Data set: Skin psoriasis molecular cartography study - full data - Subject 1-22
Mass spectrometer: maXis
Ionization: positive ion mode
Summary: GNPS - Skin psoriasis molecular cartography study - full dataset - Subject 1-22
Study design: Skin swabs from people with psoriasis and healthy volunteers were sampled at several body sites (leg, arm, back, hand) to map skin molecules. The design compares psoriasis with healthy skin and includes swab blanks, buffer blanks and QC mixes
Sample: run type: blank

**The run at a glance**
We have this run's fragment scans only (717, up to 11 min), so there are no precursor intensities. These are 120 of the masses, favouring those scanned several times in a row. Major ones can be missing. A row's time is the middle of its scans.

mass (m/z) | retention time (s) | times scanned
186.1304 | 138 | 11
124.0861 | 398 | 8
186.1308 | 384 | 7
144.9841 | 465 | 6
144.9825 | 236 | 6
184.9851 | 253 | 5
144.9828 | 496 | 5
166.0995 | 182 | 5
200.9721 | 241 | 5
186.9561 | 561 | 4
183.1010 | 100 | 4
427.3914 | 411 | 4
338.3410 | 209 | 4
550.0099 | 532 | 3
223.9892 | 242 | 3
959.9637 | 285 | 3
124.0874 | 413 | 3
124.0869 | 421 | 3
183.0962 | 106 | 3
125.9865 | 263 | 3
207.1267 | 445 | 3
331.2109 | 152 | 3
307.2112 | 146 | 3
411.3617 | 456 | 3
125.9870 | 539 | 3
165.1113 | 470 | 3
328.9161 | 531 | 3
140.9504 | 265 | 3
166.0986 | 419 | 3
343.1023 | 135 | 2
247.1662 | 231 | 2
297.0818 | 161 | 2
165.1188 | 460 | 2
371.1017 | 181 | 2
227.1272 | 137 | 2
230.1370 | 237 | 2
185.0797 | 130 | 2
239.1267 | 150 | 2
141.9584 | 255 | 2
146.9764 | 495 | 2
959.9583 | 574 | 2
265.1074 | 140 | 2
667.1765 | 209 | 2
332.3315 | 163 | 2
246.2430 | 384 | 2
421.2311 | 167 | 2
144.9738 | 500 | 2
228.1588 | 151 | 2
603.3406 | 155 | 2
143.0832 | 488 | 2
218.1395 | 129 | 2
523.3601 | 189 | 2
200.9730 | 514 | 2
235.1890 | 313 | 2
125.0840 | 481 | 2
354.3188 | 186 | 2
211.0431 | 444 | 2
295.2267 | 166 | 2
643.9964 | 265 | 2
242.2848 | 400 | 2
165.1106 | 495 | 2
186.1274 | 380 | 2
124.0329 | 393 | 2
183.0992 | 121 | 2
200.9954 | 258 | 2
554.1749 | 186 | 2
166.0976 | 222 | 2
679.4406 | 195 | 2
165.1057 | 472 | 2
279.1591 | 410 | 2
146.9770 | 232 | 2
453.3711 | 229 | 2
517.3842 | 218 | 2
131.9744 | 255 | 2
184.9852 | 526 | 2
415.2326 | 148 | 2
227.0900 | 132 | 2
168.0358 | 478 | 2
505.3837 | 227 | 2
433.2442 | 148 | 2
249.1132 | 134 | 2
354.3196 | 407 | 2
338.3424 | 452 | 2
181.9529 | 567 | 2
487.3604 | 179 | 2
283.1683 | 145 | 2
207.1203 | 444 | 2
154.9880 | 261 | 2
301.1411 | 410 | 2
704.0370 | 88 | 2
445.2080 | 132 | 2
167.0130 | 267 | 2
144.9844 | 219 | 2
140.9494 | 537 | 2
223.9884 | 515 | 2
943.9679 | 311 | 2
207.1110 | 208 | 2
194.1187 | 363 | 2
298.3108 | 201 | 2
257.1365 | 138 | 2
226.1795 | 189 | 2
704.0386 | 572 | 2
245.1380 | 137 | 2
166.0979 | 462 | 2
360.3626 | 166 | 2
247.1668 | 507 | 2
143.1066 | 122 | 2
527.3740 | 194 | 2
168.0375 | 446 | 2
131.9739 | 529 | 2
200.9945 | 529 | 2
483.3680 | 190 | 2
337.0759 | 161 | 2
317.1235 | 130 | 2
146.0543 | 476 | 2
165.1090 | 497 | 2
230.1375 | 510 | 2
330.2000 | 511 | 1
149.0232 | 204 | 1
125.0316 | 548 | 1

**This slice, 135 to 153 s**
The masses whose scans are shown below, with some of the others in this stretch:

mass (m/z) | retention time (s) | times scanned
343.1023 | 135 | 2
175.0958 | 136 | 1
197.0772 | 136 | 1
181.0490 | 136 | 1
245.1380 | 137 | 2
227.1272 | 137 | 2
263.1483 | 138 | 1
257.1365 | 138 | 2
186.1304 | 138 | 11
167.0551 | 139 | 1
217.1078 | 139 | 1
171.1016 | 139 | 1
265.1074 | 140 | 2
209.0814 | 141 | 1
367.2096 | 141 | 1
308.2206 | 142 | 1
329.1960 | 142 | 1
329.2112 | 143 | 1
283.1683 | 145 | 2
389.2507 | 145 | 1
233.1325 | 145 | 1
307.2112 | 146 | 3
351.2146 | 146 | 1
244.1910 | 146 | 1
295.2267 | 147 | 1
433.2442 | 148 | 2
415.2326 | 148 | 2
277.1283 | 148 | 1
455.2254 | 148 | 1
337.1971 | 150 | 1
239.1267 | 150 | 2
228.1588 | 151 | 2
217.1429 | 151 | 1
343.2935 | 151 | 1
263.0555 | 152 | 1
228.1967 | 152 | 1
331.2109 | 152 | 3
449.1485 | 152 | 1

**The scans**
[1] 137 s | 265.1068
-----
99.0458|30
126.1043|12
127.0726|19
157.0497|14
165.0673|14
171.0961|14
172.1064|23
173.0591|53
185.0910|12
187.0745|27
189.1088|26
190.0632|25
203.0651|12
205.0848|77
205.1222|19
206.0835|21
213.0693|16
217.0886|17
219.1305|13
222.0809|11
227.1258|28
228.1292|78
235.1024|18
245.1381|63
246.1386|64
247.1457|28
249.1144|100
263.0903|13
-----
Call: Composition C14H17O5+; not identified further. Much of the strong signal is not assigned to this ion.

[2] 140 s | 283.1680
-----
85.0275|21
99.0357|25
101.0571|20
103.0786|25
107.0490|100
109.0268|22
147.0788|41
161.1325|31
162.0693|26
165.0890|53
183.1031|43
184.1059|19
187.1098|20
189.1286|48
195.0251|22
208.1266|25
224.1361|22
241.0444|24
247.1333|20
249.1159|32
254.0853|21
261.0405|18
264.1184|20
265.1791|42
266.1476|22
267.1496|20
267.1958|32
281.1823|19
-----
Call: Ion formula probably C19H23O2+. A better scan would help confirm this.

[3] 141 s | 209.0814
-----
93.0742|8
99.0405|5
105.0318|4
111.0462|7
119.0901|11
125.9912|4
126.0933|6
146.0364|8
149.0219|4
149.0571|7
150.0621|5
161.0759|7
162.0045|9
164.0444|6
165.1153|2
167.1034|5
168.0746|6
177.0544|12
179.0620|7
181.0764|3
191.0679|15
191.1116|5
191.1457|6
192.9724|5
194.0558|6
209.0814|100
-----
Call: Ion formula probably C11H13O4+.

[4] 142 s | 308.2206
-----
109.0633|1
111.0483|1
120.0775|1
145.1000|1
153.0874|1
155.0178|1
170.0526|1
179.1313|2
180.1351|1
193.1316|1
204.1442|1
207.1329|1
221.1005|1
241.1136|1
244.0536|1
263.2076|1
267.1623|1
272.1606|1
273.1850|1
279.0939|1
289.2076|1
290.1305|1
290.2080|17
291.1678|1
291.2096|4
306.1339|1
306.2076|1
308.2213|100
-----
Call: Composition C18H30NO3+; not identified further. A better scan would help confirm this.

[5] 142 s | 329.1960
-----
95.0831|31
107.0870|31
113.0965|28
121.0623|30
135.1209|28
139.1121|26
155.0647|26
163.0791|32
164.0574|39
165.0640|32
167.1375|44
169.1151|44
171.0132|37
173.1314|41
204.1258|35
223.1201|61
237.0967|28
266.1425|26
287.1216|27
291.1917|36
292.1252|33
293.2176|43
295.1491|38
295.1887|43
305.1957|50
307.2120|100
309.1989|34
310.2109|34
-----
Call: Mass differences fit HCl to 293.2176. Formula: undetermined. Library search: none.

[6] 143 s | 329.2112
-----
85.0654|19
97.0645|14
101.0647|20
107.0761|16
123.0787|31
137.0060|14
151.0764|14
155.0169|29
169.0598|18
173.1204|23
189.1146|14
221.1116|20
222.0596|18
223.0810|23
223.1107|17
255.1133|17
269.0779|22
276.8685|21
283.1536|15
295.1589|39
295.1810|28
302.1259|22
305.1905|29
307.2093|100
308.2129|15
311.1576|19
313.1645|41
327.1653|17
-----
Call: Ion formula probably C21H29O3+. Much of the strong signal is not assigned to this ion.

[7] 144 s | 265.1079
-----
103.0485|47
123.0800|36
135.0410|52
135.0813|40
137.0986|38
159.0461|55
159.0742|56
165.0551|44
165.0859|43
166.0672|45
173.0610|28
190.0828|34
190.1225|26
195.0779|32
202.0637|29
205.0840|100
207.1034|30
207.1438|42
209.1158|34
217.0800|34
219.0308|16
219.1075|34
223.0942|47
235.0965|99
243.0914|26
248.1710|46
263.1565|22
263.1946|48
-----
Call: Ion formula probably C14H17O5+.

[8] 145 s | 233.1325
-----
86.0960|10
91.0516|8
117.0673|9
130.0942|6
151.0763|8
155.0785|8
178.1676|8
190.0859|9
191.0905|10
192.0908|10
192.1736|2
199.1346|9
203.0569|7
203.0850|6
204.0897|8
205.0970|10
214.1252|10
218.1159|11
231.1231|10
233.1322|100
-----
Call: The ion at 117.0673 would be the monomer if this is a proton-bound dimer. By mass alone: 86.0960 C5H12N+. Formula: undetermined. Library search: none.

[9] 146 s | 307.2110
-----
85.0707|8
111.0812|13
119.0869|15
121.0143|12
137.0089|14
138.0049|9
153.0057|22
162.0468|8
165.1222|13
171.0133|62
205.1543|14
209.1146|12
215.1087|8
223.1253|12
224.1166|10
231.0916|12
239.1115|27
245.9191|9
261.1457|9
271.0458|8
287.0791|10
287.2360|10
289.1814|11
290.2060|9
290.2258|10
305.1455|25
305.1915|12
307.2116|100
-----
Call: By mass alone: 111.0812 C7H11O+. Formula: undetermined. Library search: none.

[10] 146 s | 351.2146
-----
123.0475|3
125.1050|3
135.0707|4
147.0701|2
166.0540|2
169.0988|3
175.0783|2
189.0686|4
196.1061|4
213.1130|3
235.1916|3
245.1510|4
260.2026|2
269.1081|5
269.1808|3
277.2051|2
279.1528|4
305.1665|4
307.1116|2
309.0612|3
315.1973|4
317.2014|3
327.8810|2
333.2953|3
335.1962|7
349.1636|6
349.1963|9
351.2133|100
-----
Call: Ion formula probably C20H31O5+. A better scan would help confirm this.

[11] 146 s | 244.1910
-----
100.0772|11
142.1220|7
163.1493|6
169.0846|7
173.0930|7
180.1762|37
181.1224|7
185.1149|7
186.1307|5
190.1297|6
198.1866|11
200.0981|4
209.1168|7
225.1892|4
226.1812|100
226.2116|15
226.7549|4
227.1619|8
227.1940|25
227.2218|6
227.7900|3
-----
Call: Composition C13H26NO3+; not identified further. A better scan would help confirm this.
Peak formulas, by exact mass: 226.1812 C13H24NO2+ (loss of H2O); 198.1866 C12H24NO+ (loss of CH2O2); 181.1224 C11H17O2+; 142.1220 C8H16NO+

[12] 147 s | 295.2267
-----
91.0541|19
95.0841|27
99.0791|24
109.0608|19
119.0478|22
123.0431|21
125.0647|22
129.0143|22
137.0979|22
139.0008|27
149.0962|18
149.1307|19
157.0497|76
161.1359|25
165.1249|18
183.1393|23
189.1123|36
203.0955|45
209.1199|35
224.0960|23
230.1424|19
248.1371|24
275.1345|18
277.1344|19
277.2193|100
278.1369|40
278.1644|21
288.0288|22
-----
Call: Ion formula probably C18H31O3+. Much of the strong signal is not assigned to this ion.

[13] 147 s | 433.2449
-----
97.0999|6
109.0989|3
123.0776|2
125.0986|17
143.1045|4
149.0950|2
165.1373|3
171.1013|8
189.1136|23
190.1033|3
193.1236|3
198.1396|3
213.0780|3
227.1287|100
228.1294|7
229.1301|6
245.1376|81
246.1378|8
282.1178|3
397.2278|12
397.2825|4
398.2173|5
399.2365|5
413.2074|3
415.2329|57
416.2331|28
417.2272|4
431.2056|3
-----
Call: Ion formula probably C21H37O9+.
Peak formulas, by exact mass: 415.2329 C21H35O8+ (loss of H2O); 245.1376 C12H21O5+; 227.1287 C12H19O4+; 171.1013 C9H15O3+; 97.0999 C7H13+

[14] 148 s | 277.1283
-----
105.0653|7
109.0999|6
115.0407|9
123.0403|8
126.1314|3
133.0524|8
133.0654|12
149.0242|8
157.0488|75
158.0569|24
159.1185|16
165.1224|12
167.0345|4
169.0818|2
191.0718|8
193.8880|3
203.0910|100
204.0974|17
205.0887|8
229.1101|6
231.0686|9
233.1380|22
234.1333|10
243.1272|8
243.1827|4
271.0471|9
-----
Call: Tentatively Triethyl citrate, CCOC(=O)CC(O)(CC(=O)OCC)C(=O)OCC (C12H20O7, [M+H]+).
Peak formulas, by exact mass: 233.1380 C11H21O5+ (loss of CO2); 203.0910 C9H15O5+ (loss of C3H6O2); 157.0488 C7H9O4+; 149.0242 C8H5O3+; 133.0654 C9H9O+; 109.0999 C8H13+
Ranked candidates for C12H20O7 [M+H]+: 0.58 Triethyl citrate, CCOC(=O)CC(O)(CC(=O)OCC)C(=O)OCC; 0.42 none of these

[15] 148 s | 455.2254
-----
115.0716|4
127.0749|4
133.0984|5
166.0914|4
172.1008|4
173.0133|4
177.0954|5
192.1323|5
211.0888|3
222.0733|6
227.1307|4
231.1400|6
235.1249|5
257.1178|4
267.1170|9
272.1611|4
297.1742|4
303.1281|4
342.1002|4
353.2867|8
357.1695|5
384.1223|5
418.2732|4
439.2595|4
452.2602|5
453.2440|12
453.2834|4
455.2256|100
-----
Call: Composition C21H36NaO9+; not identified further. This ion alone may not settle the call.

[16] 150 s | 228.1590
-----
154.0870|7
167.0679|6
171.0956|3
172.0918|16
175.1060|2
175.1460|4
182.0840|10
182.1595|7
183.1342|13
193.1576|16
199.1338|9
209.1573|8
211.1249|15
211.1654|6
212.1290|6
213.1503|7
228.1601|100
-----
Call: Ion formula probably C12H22NO3+. A better scan would help confirm this.

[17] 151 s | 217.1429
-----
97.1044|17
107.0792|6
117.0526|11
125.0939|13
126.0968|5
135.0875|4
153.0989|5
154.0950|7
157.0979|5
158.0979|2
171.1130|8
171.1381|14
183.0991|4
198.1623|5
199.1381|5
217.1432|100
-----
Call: Ion formula probably C11H21O4+. A better scan would help confirm this.

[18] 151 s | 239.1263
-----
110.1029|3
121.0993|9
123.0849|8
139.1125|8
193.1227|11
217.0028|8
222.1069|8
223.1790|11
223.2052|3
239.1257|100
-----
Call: Ion formula probably C13H19O4+. A better scan would help confirm this.

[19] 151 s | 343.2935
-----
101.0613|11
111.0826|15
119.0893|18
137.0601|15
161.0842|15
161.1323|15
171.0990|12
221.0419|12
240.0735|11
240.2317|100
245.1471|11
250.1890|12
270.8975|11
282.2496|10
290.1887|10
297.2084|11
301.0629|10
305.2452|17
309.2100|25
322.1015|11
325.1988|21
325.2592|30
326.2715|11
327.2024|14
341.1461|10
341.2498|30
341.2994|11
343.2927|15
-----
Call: Ranked ion formulas (unconfirmed): C19H39N2O3+, score 0.08. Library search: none.

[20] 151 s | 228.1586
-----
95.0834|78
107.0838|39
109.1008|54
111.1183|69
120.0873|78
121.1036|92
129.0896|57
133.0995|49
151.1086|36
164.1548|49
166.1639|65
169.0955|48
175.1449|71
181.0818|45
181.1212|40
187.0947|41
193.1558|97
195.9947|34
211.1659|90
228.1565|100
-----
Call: Ion formula probably C12H22NO3+. Much of the strong signal is not assigned to this ion.

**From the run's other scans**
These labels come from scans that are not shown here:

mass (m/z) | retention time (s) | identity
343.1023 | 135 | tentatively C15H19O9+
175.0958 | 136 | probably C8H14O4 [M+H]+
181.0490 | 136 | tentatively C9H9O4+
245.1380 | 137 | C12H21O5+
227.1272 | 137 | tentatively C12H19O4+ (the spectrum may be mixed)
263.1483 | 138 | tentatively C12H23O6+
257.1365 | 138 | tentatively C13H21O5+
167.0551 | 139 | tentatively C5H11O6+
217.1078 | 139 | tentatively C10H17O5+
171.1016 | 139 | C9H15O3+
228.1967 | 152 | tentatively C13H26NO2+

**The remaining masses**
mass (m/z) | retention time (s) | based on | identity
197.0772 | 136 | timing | probably [M+Na]+ of the molecule that gives 175.0958 (C8H14O4)
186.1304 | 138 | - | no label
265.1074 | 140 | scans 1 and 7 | probably C14H17O5+ (the spectrum may be mixed)
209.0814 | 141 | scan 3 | tentatively C11H13O4+
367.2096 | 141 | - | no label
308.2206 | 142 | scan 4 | probably C18H30NO3+
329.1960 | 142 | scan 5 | no label
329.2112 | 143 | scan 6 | tentatively C21H29O3+ (the spectrum may be mixed)
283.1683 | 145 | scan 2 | tentatively C19H23O2+
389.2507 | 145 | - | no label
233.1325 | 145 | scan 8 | no label
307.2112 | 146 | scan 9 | no label
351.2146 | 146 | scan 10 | tentatively C20H31O5+
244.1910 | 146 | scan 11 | probably C13H26NO3+
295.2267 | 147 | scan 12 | tentatively C18H31O3+ (the spectrum may be mixed)
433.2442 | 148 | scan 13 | tentatively C21H37O9+
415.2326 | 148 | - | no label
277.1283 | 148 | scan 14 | tentatively Triethyl citrate, C12H20O7 [M+H]+, usually a lab contaminant
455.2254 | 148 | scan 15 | probably C21H36NaO9+
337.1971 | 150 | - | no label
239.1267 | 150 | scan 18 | tentatively C13H19O4+
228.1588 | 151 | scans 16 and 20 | tentatively C12H22NO3+
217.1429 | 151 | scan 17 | tentatively C11H21O4+
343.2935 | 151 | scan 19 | no label
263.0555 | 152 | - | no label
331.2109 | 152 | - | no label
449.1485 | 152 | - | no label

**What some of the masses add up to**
- At 136 s, 2 masses probably come from one molecule, C8H14O4: 175.0958 [M+H]+ and 197.0772 [M+Na]+.